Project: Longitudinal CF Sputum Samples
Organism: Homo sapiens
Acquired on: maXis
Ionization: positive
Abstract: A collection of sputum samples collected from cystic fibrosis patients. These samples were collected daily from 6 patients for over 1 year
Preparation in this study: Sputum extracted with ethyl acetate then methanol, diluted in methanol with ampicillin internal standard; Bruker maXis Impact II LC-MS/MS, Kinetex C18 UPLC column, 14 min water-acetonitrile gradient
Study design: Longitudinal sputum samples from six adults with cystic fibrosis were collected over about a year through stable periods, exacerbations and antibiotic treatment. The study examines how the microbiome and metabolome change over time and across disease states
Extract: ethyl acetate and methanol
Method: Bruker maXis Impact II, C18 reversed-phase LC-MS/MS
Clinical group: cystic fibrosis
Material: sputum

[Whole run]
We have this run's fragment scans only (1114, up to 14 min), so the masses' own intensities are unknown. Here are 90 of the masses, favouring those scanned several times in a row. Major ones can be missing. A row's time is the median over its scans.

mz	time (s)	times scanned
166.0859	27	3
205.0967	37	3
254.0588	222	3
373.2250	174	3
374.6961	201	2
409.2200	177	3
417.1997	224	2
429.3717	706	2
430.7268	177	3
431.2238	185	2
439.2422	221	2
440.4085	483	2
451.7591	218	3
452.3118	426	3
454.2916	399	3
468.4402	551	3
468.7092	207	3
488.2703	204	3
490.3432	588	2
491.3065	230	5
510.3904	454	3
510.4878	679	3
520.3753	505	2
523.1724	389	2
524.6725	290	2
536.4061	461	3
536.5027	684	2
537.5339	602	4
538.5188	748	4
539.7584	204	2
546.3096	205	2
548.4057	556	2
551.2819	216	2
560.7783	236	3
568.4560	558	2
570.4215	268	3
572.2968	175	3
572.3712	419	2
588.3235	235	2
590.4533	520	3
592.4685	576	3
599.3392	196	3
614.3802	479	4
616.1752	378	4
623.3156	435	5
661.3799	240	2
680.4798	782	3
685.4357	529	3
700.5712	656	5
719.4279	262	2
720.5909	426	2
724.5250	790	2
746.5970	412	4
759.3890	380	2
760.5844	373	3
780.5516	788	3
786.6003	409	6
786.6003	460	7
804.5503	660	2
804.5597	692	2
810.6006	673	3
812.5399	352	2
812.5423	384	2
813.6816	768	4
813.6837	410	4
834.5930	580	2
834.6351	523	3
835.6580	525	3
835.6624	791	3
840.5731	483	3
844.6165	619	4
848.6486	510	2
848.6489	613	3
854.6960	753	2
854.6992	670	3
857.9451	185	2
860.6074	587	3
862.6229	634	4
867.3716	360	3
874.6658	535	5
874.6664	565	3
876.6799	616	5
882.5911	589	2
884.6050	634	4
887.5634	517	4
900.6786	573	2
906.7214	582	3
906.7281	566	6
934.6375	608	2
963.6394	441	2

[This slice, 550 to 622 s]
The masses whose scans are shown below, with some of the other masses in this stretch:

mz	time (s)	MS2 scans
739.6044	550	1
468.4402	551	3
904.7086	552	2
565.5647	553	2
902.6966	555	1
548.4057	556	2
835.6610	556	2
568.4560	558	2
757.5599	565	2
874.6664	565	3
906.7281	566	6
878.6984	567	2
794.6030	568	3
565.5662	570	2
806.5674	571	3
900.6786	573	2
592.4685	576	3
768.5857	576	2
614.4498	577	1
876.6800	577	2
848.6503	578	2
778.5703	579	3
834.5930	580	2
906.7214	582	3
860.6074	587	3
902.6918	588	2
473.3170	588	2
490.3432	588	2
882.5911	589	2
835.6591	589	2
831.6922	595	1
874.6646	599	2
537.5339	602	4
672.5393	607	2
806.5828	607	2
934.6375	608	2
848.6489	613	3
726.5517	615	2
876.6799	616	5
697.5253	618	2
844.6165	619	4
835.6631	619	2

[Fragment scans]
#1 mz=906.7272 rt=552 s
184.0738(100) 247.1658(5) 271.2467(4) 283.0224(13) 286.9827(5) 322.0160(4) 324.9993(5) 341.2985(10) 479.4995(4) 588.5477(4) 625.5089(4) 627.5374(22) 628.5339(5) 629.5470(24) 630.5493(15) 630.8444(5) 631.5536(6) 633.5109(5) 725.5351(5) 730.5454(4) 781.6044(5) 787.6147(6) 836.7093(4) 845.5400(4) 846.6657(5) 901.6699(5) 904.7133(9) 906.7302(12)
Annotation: Tentatively the lipid PC O-46:5 (C54H100NO7P, [M+H]+). (p = 0.58).
Annotated peaks:
- 906.7302 = C54H101NO7P+ (precursor)
- 629.5470 = C41H73O4+

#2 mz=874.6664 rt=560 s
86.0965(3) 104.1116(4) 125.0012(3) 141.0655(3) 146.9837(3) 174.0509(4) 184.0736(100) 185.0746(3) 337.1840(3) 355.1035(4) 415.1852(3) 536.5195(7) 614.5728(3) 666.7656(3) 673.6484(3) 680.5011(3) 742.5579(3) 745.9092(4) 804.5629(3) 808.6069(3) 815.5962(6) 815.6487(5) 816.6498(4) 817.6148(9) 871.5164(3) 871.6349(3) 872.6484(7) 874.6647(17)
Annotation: Probably PC O-44:7, C52H92NO7P, as [M+H]+. (p = 0.85).
Annotated peaks:
- 874.6647 = C52H93NO7P+ (precursor)
- 815.5962 = C49H84O7P+ (loss of C3H9N)
- 536.5195 = C38H66N+

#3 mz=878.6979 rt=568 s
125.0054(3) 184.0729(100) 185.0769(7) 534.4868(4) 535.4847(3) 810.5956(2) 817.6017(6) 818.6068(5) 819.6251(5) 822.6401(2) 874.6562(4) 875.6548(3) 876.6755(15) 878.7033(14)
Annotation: C52H97NO7P+; most likely C52H96NO7P as [M+H]+. No structure assigned. This scan alone may not settle the call. (p = 0.71).
Annotated peaks:
- 878.7033 = C52H97NO7P+ (precursor)
- 819.6251 = C49H88O7P+ (loss of C3H9N)

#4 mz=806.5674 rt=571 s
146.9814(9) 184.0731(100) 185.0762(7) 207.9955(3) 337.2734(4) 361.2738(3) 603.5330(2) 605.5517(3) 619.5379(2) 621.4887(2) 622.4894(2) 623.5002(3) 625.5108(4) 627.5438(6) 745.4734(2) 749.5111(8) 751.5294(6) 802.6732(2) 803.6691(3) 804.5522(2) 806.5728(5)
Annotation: C46H81NO8P+; most likely C46H80NO8P as [M+H]+. No structure assigned. (p = 0.89). Likely class: Glycerophospholipids.
Annotated peaks:
- 806.5728 = C46H81NO8P+ (precursor)
- 749.5111 = C43H74O8P+ (loss of C3H7N)
- 627.5438 = C38H76O4P+

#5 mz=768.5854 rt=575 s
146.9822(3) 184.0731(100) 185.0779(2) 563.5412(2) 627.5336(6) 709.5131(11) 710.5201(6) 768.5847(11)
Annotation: Tentatively the lipid PC O-36:4 (C44H82NO7P, [M+H]+). This scan alone may not settle the call. (p = 0.67).
Annotated peaks:
- 768.5847 = C44H83NO7P+ (precursor)
- 709.5131 = C41H74O7P+ (loss of C3H9N)
- 627.5336 = C41H71O4+

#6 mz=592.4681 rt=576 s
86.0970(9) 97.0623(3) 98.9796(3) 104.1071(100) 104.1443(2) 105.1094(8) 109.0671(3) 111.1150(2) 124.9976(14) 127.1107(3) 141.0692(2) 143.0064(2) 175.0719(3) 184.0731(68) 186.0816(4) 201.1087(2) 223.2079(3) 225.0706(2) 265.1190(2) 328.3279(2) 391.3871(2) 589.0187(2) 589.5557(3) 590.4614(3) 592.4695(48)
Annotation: Tentatively the lipid LPC O-24:1 (C32H66NO6P, [M+H]+). This scan alone may not settle the call. (p = 0.66).
Annotated peaks:
- 592.4695 = C32H67NO6P+ (precursor)
- 104.1071 = C5H14NO+
- 86.0970 = C5H12N+

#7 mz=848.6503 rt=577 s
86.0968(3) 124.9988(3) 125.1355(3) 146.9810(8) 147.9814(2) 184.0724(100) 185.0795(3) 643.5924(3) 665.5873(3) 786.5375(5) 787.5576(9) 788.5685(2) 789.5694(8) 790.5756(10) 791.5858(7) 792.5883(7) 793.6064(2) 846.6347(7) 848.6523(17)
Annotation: Tentatively the lipid PC O-42:6 (C50H90NO7P, [M+H]+). This scan alone may not settle the call. (p = 0.69).
Annotated peaks:
- 848.6523 = C50H91NO7P+ (precursor)
- 792.5883 = C46H83NO7P+ (loss of C4H8)
- 790.5756 = C46H81NO7P+ (loss of C4H10)

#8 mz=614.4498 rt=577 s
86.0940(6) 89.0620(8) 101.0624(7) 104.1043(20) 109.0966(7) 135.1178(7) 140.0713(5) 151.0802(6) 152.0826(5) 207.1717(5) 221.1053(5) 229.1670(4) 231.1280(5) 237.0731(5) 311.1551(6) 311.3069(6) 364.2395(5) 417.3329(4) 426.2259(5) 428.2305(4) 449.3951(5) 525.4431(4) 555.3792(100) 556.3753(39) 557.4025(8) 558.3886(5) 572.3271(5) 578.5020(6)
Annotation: Comes out with scan 6, and the two masses fit one molecule, C32H66NO6P, as [M+H]+ there and [M+Na]+ here. Probably LPC O-24:1, C32H66NO6P, as [M+Na]+. (p = 0.73).
Annotated peaks:
- 558.3886 = C28H58NNaO6P+ (loss of C4H8)
- 555.3792 = C29H57NaO6P+ (loss of C3H9N)
- 525.4431 = C32H62O3P+
- 449.3951 = C27H54NaO3+
- 207.1717 = C12H24NaO+
- 140.0713 = C7H10NO2+

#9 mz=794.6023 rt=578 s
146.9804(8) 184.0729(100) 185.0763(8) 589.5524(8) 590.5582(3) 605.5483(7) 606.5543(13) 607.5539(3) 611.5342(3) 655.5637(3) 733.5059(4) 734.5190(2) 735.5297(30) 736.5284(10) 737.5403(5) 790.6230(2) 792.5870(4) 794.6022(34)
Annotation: Probably PC O-38:5, C46H84NO7P, as [M+H]+. This scan alone may not settle the call. (p = 0.80).
Annotated peaks:
- 794.6022 = C46H85NO7P+ (precursor)
- 736.5284 = C42H75NO7P+ (loss of C4H10)
- 735.5297 = C43H76O7P+ (loss of C3H9N)
- 605.5483 = C39H73O4+
- 589.5524 = C39H73O3+

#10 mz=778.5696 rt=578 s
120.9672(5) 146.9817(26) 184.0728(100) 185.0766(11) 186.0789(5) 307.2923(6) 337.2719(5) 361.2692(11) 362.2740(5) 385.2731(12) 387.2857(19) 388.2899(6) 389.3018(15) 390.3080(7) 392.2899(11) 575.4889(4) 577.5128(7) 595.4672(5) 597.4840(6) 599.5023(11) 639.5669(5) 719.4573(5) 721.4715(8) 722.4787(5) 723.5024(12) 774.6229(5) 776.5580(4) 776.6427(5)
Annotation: The ion is C45H81NO7P+. (p = 0.90). Likely class: Glycerophospholipids. This scan alone may not settle the call.
Annotated peaks:
- 599.5023 = C39H67O4+
- 597.4840 = C32H70O7P+
- 595.4672 = C32H68O7P+
- 392.2899 = C24H40O4+•
- 385.2731 = C25H37O3+
- 337.2719 = C21H37O3+

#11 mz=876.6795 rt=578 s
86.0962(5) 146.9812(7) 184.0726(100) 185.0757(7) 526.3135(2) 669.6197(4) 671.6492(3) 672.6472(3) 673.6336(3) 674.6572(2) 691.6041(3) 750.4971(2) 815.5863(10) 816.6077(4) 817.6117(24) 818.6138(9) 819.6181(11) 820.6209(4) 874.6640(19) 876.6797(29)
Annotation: C52H95NO7P+; most likely C52H94NO7P as [M+H]+. No structure assigned. (p = 0.79).
Annotated peaks:
- 876.6797 = C52H95NO7P+ (precursor)
- 817.6117 = C49H86O7P+ (loss of C3H9N)
- 86.0962 = C5H12N+

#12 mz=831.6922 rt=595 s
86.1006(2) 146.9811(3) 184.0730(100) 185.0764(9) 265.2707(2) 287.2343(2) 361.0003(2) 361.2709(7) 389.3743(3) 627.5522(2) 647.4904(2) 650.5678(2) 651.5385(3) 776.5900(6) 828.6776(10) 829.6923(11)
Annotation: C47H96N2O7P+; most likely C47H95N2O7P as [M+H]+. No structure assigned. (p = 0.70)

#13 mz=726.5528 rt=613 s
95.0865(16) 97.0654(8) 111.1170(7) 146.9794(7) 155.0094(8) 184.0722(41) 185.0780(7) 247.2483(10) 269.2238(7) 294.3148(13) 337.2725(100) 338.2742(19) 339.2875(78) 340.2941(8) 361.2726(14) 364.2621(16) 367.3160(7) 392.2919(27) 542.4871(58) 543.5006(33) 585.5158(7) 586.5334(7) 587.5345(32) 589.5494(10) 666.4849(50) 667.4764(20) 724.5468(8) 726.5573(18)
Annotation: Fragments with one fitting formula: 111.1170 C8H15+.

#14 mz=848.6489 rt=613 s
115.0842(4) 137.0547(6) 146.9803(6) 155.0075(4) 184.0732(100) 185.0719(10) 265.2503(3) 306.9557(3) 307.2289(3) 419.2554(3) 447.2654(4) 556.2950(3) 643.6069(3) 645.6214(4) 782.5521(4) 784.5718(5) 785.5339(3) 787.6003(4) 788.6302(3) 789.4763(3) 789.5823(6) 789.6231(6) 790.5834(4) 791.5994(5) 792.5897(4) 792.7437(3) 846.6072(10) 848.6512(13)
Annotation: Tentatively the lipid PC O-42:6 (C50H90NO7P, [M+H]+). This scan alone may not settle the call. (p = 0.68).
Annotated peaks:
- 848.6512 = C50H91NO7P+ (precursor)
- 792.5897 = C46H83NO7P+ (loss of C4H8)
- 787.6003 = C48H84O6P+ (loss of C2H7NO)

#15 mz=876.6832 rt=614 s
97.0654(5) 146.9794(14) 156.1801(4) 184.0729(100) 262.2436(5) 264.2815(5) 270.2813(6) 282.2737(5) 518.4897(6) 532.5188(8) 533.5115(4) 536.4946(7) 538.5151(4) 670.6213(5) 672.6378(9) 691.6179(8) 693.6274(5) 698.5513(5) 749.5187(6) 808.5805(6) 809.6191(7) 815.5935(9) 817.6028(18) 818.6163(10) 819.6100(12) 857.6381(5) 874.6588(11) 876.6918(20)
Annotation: Probably PC O-44:6, C52H94NO7P, as [M+H]+. (p = 0.74).
Annotated peaks:
- 876.6918 = C52H95NO7P+ (precursor)
- 819.6100 = C48H86NO7P+•
- 809.6191 = C51H86O5P+
- 693.6274 = C44H86O3P+
- 691.6179 = C51H79+
- 672.6378 = C41H87NO3P+
- 97.0654 = C6H9O+

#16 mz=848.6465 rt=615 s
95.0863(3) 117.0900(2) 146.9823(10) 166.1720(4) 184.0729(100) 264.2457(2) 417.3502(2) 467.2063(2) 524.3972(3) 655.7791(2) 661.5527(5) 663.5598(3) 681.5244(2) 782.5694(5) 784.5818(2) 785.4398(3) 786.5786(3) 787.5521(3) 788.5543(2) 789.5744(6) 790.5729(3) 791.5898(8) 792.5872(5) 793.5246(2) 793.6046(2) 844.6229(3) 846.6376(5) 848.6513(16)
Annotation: Tentatively the lipid PC O-42:6 (C50H90NO7P, [M+H]+). This scan alone may not settle the call. (p = 0.65).
Annotated peaks:
- 848.6513 = C50H91NO7P+ (precursor)
- 792.5872 = C46H83NO7P+ (loss of C4H8)
- 661.5527 = C38H78O6P+

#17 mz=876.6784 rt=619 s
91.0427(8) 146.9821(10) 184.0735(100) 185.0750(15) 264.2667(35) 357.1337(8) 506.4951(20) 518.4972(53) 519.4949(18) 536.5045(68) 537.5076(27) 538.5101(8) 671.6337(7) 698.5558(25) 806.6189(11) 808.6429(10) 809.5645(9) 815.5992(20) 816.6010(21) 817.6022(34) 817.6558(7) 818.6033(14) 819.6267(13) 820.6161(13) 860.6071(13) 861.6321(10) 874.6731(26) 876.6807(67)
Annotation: Ion formula probably C50H96NNaO7P+. (p = 0.58).
Annotated peaks:
- 876.6807 = C50H96NNaO7P+ (precursor)
- 820.6161 = C46H88NNaO7P+ (loss of C4H8)
- 671.6337 = C45H83O3+
- 264.2667 = C16H35NNa+
- 146.9821 = C2H5NaO4P+

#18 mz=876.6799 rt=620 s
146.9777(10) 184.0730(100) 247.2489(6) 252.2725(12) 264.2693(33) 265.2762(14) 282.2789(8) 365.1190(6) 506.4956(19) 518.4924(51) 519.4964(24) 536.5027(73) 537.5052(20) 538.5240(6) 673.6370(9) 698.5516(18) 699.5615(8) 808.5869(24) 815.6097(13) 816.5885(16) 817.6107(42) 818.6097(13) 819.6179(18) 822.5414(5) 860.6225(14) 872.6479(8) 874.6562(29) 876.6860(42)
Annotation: Tentatively the lipid PC O-44:6 (C52H94NO7P, [M+H]+). This scan alone may not settle the call. (p = 0.69).
Annotated peaks:
- 876.6860 = C52H95NO7P+ (precursor)
- 817.6107 = C49H86O7P+ (loss of C3H9N)
- 536.5027 = C34H66NO3+
- 518.4924 = C34H64NO2+
- 282.2789 = C18H36NO+

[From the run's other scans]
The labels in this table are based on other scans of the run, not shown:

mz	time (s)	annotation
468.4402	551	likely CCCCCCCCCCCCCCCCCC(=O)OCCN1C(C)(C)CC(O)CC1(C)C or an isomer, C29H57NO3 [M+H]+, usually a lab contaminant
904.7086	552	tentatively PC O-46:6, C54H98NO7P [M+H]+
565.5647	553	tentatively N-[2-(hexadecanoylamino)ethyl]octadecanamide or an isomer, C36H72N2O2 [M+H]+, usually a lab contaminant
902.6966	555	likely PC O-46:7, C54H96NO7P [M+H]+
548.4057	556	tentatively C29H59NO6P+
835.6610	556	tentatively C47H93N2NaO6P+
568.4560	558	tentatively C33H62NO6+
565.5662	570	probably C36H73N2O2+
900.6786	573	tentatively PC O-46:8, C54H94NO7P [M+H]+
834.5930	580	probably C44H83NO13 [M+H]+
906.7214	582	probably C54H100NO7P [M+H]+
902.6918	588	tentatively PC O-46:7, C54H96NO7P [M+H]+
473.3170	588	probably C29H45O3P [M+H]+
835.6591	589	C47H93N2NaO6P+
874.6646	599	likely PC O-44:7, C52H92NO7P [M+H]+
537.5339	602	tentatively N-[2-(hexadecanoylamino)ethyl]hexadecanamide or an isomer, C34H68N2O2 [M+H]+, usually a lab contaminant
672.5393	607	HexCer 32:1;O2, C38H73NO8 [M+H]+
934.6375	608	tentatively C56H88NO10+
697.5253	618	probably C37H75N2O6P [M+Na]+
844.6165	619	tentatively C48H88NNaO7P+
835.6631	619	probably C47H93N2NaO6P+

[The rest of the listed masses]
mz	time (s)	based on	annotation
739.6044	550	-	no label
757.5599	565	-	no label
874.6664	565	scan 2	likely PC O-44:7, C52H92NO7P [M+H]+
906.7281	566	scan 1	tentatively PC O-46:5, C54H100NO7P [M+H]+
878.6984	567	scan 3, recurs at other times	probably C52H96NO7P [M+H]+ (perhaps background, or a peak's tail)
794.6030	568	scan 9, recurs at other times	likely PC O-38:5, C46H84NO7P [M+H]+ (perhaps background, or a peak's tail)
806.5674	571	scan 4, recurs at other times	probably C46H80NO8P [M+H]+ (perhaps background, or a peak's tail)
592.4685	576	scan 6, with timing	probably [M+H]+ of the molecule that gives 614.4498 (likely LPC O-24:1)
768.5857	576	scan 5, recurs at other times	tentatively PC O-36:4, C44H82NO7P [M+H]+ (perhaps background, or a peak's tail)
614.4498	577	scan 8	likely LPC O-24:1, C32H66NO6P [M+Na]+
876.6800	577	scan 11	probably C52H94NO7P [M+H]+
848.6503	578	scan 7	tentatively PC O-42:6, C50H90NO7P [M+H]+
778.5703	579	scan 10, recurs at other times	probably C45H81NO7P+ (perhaps background, or a peak's tail)
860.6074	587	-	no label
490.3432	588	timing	probably [M+NH4]+ of the molecule that gives 473.3170 (C29H45O3P)
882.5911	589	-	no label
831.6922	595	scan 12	probably C47H95N2O7P [M+H]+
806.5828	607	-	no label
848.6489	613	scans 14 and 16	tentatively PC O-42:6, C50H90NO7P [M+H]+
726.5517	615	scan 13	no label
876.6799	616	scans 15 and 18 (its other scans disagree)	likely PC O-44:6, C52H94NO7P [M+H]+

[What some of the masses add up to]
- At 577 s, 2 masses probably come from one molecule, likely LPC O-24:1 (C32H66NO6P): 614.4498 [M+Na]+ and 592.4685 [M+H]+.
- At 588 s, 2 masses probably come from one molecule, C29H45O3P: 473.3170 [M+H]+ and 490.3432 [M+NH4]+.